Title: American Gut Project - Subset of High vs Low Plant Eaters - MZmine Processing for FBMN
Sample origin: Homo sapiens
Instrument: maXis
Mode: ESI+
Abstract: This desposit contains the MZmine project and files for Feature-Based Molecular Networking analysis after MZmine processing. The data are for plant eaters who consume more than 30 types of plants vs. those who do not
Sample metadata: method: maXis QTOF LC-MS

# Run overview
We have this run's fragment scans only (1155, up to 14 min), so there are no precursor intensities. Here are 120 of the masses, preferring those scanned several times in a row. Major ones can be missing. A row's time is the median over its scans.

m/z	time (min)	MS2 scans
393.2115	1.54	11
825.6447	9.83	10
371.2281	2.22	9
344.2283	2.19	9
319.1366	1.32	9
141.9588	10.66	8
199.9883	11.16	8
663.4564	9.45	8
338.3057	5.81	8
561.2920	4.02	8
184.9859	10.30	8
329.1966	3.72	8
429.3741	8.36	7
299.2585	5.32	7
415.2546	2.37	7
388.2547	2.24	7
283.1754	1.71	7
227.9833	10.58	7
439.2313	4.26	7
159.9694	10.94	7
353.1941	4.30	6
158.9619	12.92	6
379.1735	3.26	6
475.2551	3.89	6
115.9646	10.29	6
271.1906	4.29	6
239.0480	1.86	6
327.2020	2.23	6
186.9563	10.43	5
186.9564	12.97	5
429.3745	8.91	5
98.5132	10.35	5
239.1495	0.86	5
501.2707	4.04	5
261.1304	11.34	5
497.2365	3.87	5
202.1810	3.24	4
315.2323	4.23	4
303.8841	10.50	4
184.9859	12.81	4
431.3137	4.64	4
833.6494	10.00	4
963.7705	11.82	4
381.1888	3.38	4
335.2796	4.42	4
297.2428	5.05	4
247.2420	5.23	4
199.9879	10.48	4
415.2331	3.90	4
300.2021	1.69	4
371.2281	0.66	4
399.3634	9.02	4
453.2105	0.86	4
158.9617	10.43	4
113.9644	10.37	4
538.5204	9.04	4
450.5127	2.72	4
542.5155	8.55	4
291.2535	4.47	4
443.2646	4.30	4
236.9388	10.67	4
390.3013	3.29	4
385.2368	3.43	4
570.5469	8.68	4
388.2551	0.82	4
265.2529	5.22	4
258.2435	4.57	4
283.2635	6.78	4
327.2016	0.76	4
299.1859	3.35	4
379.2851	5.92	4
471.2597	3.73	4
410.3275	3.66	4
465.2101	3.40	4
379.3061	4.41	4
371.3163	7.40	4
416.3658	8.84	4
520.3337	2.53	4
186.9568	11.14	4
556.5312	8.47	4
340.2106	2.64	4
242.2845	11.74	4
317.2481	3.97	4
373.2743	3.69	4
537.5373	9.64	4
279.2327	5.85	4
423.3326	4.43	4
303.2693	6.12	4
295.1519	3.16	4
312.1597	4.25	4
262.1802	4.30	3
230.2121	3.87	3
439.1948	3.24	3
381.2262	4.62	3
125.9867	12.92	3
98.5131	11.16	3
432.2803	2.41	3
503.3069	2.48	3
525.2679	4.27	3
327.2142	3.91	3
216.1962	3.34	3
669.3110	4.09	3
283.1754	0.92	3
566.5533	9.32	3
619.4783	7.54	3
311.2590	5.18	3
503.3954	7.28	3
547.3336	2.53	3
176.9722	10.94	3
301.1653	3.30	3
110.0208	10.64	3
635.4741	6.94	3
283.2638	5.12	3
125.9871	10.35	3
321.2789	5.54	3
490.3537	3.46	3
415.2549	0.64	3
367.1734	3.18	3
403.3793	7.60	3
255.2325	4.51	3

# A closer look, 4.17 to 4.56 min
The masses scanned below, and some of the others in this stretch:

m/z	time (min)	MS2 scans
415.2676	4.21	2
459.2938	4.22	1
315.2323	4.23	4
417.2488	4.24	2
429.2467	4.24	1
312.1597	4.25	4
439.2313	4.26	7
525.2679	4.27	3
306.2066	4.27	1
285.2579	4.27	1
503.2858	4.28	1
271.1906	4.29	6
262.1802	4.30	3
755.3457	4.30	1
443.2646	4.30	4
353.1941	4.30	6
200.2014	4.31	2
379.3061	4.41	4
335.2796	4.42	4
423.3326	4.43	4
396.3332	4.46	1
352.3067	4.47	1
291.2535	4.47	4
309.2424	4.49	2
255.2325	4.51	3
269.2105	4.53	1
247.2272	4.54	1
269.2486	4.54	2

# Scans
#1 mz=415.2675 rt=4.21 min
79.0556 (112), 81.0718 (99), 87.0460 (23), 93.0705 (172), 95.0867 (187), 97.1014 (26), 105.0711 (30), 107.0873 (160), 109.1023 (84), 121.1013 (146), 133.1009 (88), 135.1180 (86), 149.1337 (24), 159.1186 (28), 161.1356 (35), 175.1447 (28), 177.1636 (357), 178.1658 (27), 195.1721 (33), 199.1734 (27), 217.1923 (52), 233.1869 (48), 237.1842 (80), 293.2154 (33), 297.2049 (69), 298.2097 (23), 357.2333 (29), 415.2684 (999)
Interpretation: Small ions: 149.1337 C11H17+, 135.1180 C10H15+, 133.1009 C10H13+, 121.1013 C9H13+, 109.1023 C8H13+, 97.1014 C7H13+, 93.0705 C7H9+.

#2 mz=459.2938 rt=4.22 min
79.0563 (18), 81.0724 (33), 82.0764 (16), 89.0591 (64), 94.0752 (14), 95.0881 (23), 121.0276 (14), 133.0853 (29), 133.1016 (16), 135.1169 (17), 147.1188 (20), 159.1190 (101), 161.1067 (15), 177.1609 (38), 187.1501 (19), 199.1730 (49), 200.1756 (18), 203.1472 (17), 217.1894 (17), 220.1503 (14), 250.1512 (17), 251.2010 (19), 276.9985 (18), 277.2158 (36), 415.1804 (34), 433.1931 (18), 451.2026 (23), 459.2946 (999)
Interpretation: Small ions: 135.1169 C10H15+, 133.1016 C10H13+.

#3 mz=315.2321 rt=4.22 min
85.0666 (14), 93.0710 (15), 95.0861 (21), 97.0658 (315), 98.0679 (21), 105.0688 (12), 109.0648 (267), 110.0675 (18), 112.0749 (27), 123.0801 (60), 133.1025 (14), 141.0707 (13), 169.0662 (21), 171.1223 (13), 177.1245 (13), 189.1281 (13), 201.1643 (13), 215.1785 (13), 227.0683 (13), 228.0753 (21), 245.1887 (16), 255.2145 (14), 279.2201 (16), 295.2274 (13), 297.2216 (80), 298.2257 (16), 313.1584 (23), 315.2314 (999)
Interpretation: [M+H]+ of C21H30O2, probably progesterone, CC(=O)C1CCC2C3CCC4=CC(=O)CCC4(C)C3CCC12C. Class: Steroids and steroid derivatives.
Candidates for C21H30O2 [M+H]+, with the chance of each:
  progesterone, CC(=O)C1CCC2C3CCC4=CC(=O)CCC4(C)C3CCC12C (82%)
  none of these (18%)
Annotated peaks:
  93.0710 C7H9+
  95.0861 C7H11+
  97.0658 C6H9O+
  109.0648 C7H9O+
  123.0801 C8H11O+
  133.1025 C10H13+
  141.0707 C11H9+
  169.0662 C12H9O+
  189.1281 C13H17O+
  201.1643 C15H21+
  297.2216 C21H29O+ loss of H2O
  315.2314 C21H31O2+ (precursor)

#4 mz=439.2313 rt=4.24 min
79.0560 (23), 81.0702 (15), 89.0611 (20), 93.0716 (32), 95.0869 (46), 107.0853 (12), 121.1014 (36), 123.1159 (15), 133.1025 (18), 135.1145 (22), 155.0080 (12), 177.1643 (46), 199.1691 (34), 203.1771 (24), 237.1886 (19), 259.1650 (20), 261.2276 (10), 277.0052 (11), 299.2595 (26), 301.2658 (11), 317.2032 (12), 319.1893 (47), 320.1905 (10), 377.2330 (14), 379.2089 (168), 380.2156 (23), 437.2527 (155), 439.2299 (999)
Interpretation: Likely formula C21H36O8 ([M+Na]+, ion C21H36NaO8+). Class: Carboxylic acids and derivatives.
Annotated peaks:
  81.0702 C6H9+
  95.0869 C7H11+
  107.0853 C8H11+
  121.1014 C9H13+
  133.1025 C10H13+
  177.1643 C13H21+
  199.1691 C12H23O2+
  299.2595 C18H35O3+
  319.1893 C17H28NaO4+
  377.2330 C20H34NaO5+ loss of CH2O3
  379.2089 C19H32NaO6+ loss of C2H4O2
  439.2299 C21H36NaO8+ (precursor)

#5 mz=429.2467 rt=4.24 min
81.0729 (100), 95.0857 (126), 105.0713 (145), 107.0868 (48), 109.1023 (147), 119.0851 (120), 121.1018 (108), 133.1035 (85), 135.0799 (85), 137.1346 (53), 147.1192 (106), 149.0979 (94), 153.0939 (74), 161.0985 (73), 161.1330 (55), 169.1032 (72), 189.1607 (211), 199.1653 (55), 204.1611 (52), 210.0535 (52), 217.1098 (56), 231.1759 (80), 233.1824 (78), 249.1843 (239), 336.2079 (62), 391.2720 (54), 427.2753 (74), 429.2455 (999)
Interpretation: Neutral losses: C6H12O6 to 249.1843. Small ions: 161.1330 C12H17+, 121.1018 C9H13+, 109.1023 C8H13+, 95.0857 C7H11+.

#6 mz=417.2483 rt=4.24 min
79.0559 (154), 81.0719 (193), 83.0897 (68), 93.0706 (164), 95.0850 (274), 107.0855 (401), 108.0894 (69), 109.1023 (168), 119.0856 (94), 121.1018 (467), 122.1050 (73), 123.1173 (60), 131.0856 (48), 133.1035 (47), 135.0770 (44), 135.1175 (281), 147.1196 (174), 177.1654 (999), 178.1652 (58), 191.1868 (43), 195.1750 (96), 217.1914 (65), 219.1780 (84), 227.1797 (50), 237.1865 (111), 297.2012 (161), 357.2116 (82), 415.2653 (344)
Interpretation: Appears at about the same time as scan 4, and the two masses fit one molecule, C21H36O8, as [M+Na]+ there and [M+H]+ here. That would make the ion C21H37O8+.
Annotated peaks:
  93.0706 C7H9+
  95.0850 C7H11+
  107.0855 C8H11+
  109.1023 C8H13+
  119.0856 C9H11+
  121.1018 C9H13+
  123.1173 C9H15+
  131.0856 C10H11+
  135.1175 C10H15+
  177.1654 C13H21+
  195.1750 C13H23O+
  227.1797 C17H23+
  237.1865 C15H25O2+

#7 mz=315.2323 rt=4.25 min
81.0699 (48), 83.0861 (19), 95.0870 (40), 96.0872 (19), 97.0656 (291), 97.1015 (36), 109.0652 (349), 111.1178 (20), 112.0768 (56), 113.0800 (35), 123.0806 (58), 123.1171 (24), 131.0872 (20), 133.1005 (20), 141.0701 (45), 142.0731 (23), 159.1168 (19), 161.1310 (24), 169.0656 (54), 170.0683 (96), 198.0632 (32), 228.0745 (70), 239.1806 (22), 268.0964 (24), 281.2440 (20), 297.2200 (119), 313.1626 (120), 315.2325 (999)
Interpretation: Composition C21H31O2+; not identified further. Class: Steroids and steroid derivatives.
Candidates for C21H30O2 [M+H]+, with the chance of each:
  progesterone, CC(=O)C1CCC2C3CCC4=CC(=O)CCC4(C)C3CCC12C (26%)
  Vinyltestosterone, C=CC1(O)CCC2C3CCC4=CC(=O)CCC4(C)C3CCC21C (5%)
  C=COC1CCC2C3CCC4=CC(=O)CCC4(C)C3CCC12C (5%)
  none of these (64%)
Annotated peaks:
  81.0699 C6H9+
  83.0861 C6H11+
  97.0656 C6H9O+
  97.1015 C7H13+
  109.0652 C7H9O+
  111.1178 C8H15+
  123.0806 C8H11O+
  123.1171 C9H15+
  141.0701 C11H9+
  159.1168 C12H15+
  169.0656 C12H9O+
  239.1806 C18H23+ loss of C3H8O2
  315.2325 C21H31O2+ (precursor)

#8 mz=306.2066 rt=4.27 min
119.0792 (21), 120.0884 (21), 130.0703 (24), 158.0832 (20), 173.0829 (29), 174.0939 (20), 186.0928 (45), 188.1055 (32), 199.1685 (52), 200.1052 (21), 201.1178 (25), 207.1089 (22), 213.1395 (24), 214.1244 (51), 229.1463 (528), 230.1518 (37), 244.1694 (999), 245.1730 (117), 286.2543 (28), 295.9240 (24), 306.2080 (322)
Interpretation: Composition C18H28NO3+; not identified further. A better scan would help confirm this.
Annotated peaks:
  229.1463 C15H19NO+•
  244.1694 C16H22NO+ loss of C2H6O2
  306.2080 C18H28NO3+ (precursor)

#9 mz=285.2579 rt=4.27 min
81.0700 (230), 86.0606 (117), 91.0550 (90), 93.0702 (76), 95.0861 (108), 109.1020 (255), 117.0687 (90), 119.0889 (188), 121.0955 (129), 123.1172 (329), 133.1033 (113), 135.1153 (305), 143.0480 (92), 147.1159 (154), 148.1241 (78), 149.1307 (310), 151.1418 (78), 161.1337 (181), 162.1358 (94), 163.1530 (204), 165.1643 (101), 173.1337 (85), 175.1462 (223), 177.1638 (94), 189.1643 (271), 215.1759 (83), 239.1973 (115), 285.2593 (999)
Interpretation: Composition C21H33+; not identified further.

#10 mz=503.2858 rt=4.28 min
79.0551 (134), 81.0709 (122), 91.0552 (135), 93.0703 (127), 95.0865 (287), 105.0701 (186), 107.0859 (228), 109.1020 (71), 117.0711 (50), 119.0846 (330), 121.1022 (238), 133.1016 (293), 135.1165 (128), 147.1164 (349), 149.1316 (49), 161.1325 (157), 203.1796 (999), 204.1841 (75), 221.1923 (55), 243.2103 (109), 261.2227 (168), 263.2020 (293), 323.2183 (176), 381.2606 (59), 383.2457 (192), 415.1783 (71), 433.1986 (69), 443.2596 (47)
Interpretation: Small ions: 161.1325 C12H17+, 135.1165 C10H15+, 133.1016 C10H13+, 121.1022 C9H13+, 109.1020 C8H13+, 107.0859 C8H11+, 105.0701 C8H9+, 95.0865 C7H11+, 93.0703 C7H9+, 91.0552 C7H7+, 81.0709 C6H9+, 79.0551 C6H7+.

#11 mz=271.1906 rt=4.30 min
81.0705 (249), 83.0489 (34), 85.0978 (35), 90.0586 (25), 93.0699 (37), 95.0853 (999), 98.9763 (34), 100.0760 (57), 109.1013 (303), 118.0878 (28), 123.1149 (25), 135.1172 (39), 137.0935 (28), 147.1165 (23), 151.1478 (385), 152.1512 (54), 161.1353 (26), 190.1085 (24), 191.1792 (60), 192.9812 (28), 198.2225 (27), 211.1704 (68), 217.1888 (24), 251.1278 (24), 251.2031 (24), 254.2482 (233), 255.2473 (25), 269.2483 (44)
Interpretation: Likely formula C15H26O4 ([M+H]+, ion C15H27O4+).
Annotated peaks:
  81.0705 C6H9+
  95.0853 C7H11+
  109.1013 C8H13+
  151.1478 C11H19+
  191.1792 C14H23+ loss of CH4O4
  211.1704 C13H23O2+ loss of C2H4O2

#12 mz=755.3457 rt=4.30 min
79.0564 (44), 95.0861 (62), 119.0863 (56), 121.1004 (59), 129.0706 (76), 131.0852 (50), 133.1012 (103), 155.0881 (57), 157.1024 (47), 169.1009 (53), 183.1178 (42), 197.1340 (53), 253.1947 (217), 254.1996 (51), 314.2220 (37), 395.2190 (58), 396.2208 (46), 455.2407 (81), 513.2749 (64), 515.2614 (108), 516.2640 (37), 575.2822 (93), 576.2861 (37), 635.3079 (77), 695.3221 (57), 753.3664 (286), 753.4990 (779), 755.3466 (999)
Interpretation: Neutral losses: C6H12O6 to 575.2822. Small ions: 157.1024 C12H13+, 133.1012 C10H13+, 131.0852 C10H11+, 129.0706 C10H9+, 119.0863 C9H11+, 95.0861 C7H11+.

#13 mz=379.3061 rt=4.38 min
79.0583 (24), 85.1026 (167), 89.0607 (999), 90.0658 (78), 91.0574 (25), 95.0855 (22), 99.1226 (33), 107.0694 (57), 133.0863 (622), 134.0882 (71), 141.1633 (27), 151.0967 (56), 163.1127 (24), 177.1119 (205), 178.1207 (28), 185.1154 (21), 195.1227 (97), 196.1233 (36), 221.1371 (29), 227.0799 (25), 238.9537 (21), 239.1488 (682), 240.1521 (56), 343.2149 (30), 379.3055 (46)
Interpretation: Likely formula C20H42O6 ([M+H]+, ion C20H43O6+). Class: Organooxygen compounds.
Candidates for C20H42O6 [M+H]+, with the chance of each:
  2-[2-[2-[2-(2-decoxyethoxy)ethoxy]ethoxy]ethoxy]ethanol, CCCCCCCCCCOCCOCCOCCOCCOCCO (43%)
  CCCCCCCCC(C)OCCOCCOCCOCCOCCO (17%)
  CCCCCCC(C)CCOCCOCCOCCOCCOCCO (4%)
  none of these (36%)
Annotated peaks:
  89.0607 C4H9O2+
  133.0863 C6H13O3+
  151.0967 C6H15O4+
  177.1119 C8H17O4+
  195.1227 C8H19O5+
  239.1488 C10H23O6+
  379.3055 C20H43O6+ (precursor)

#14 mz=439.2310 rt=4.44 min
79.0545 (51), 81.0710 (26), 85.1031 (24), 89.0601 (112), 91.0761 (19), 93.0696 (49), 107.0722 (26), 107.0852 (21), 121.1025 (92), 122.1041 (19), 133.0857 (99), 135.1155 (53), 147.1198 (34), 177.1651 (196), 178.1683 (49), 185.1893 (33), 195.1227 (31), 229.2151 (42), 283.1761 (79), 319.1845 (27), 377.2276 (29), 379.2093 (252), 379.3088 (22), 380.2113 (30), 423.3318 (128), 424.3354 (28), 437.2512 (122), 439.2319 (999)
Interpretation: Likely formula C21H36O8 ([M+Na]+, ion C21H36NaO8+).
Annotated peaks:
  79.0545 C6H7+
  81.0710 C6H9+
  89.0601 C4H9O2+
  91.0761 C4H11O2+
  93.0696 C7H9+
  107.0852 C8H11+
  121.1025 C9H13+
  133.0857 C6H13O3+
  177.1651 C13H21+
  195.1227 C8H19O5+
  283.1761 C12H27O7+
  379.2093 C19H32NaO6+ loss of C2H4O2
  439.2319 C21H36NaO8+ (precursor)

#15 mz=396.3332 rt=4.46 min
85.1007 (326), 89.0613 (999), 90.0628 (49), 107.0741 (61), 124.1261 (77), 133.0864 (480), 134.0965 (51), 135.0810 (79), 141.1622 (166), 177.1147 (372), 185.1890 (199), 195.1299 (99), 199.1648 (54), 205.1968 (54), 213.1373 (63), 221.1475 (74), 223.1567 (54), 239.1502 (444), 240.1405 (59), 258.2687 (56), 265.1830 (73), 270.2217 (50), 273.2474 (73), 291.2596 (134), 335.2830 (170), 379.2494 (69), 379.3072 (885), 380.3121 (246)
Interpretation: Elutes with scan 13, and the two masses fit one molecule, C20H42O6, as [M+H]+ there and [M+NH4]+ here. From this scan alone: Neutral losses: NH3 to 379.3072. Small ions: 135.0810 C9H11O+, 134.0965 C9H12N+, 133.0864 C6H13O3+, 85.1007 C6H13+. Possible markers: 133.0864 (polyethylene glycol unit).

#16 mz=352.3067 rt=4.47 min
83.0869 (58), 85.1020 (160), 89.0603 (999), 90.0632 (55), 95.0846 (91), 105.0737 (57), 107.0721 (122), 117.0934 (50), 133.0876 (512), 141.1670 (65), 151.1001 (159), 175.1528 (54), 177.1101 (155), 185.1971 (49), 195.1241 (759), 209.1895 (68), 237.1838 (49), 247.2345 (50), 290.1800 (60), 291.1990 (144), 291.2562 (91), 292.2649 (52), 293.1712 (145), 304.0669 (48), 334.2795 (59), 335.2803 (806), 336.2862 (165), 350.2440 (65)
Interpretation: Best ion formula, uncertain: C18H42NO5+. This ion alone may not settle the call.
Annotated peaks:
  85.1020 C6H13+
  195.1241 C8H19O5+
  335.2803 C18H39O5+ loss of NH3

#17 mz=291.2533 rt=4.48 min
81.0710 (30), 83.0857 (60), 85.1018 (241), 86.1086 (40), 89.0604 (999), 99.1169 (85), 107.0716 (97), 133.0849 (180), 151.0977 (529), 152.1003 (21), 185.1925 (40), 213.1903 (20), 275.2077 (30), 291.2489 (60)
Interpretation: Likely formula C16H34O4 ([M+H]+, ion C16H35O4+). Class: Organooxygen compounds.
Annotated peaks:
  83.0857 C6H11+
  85.1018 C6H13+
  99.1169 C7H15+
  107.0716 C4H11O3+
  151.0977 C6H15O4+

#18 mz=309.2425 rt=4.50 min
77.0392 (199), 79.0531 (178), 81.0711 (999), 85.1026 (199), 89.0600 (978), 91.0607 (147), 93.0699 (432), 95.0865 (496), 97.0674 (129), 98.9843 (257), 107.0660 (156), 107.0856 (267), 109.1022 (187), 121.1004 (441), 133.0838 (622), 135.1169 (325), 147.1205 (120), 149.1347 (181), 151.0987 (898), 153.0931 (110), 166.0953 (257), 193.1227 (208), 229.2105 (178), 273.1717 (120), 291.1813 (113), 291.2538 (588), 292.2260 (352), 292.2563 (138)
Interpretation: Best ion formula, uncertain: C19H33O3+. Much of the strong signal is not assigned to this ion.

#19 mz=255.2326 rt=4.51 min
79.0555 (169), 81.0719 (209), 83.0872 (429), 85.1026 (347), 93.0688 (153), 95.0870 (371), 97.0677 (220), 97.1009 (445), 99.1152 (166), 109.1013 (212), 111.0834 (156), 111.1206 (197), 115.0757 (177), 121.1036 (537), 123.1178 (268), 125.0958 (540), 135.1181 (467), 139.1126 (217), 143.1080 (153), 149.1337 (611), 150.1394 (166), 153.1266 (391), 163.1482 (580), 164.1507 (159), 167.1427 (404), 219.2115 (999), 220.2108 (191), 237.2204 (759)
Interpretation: Composition C16H31O2+; not identified further. A better scan would help confirm this.

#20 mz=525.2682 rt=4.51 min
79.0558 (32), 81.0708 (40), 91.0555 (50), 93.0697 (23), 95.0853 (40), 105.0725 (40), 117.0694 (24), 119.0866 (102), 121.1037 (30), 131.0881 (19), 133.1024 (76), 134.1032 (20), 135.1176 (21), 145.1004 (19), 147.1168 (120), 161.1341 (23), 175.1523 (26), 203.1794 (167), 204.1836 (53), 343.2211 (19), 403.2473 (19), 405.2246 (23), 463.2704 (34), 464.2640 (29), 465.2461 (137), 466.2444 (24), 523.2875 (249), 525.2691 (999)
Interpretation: Likely formula C25H42O10 ([M+Na]+, ion C25H42NaO10+). This ion alone may not settle the call.
Annotated peaks:
  81.0708 C6H9+
  91.0555 C7H7+
  93.0697 C7H9+
  95.0853 C7H11+
  117.0694 C9H9+
  119.0866 C9H11+
  133.1024 C10H13+
  135.1176 C10H15+
  147.1168 C11H15+
  203.1794 C15H23+
  403.2473 C22H36NaO5+
  405.2246 C21H34NaO6+
  463.2704 C24H40NaO7+ loss of CH2O3
  465.2461 C23H38NaO8+ loss of C2H4O2
  525.2691 C25H42NaO10+ (precursor)

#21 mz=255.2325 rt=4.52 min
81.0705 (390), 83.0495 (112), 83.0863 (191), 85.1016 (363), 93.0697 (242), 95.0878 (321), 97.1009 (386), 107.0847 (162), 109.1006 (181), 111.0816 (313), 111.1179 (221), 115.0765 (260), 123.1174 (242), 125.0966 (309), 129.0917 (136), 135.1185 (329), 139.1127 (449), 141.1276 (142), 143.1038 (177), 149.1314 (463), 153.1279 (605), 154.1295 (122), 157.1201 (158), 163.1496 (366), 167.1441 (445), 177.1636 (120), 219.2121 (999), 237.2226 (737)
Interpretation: Composition C16H31O2+; not identified further.
Annotated peaks:
  81.0705 C6H9+
  83.0495 C5H7O+
  83.0863 C6H11+
  85.1016 C6H13+
  93.0697 C7H9+
  97.1009 C7H13+
  109.1006 C8H13+
  111.0816 C7H11O+
  111.1179 C8H15+
  115.0765 C6H11O2+
  123.1174 C9H15+
  125.0966 C8H13O+
  129.0917 C7H13O2+
  139.1127 C9H15O+
  141.1276 C9H17O+
  153.1279 C10H17O+
  167.1441 C11H19O+ loss of C5H12O
  177.1636 C13H21+
  219.2121 C16H27+ loss of 2 H2O
  237.2226 C16H29O+ loss of H2O

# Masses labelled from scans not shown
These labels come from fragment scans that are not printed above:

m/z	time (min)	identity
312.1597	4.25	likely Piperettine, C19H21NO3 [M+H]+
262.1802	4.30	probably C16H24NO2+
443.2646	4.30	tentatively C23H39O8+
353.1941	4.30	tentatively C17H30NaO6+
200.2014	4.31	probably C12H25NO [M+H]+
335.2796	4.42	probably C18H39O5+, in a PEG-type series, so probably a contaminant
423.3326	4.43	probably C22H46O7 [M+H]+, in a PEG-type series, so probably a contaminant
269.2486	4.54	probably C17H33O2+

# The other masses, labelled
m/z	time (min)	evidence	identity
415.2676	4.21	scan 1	not assigned
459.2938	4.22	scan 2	not assigned
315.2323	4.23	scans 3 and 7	likely progesterone, C21H30O2 [M+H]+
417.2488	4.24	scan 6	probably C21H36O8 [M+H]+
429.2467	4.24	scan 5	not assigned
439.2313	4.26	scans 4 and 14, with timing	probably [M+Na]+ of the molecule that gives 417.2488 (C21H36O8)
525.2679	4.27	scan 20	probably C25H42O10 [M+Na]+
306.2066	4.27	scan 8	probably C18H28NO3+
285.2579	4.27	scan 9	probably C21H33+
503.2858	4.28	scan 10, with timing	probably [M+H]+ of the molecule that gives 525.2679 (C25H42O10)
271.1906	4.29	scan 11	probably C15H26O4 [M+H]+
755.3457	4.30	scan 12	not assigned
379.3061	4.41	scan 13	probably C20H42O6 [M+H]+, in a PEG-type series, so probably a contaminant
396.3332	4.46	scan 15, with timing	probably [M+NH4]+ of the molecule that gives 379.3061 (C20H42O6), in a PEG-type series, so probably a contaminant
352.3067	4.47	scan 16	tentatively C18H42NO5+
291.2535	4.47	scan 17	probably C16H34O4 [M+H]+, in a PEG-type series, so probably a contaminant
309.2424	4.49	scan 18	tentatively C19H33O3+ (the spectrum may be mixed)
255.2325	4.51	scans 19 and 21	probably C16H31O2+
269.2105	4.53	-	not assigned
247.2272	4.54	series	probably a PEG-type polymer or detergent, one of a series 44.026 Da apart in neutral mass

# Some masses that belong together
- At 4.24 min, 2 masses probably come from one molecule, C21H36O8: 417.2488 [M+H]+ and 439.2313 [M+Na]+.
- At 4.27 min, 2 masses probably come from one molecule, C25H42O10: 525.2679 [M+Na]+ and 503.2858 [M+H]+.
- At 4.41 min, 2 masses probably come from one molecule, C20H42O6, in a PEG-type series, so probably a contaminant: 379.3061 [M+H]+ and 396.3332 [M+NH4]+.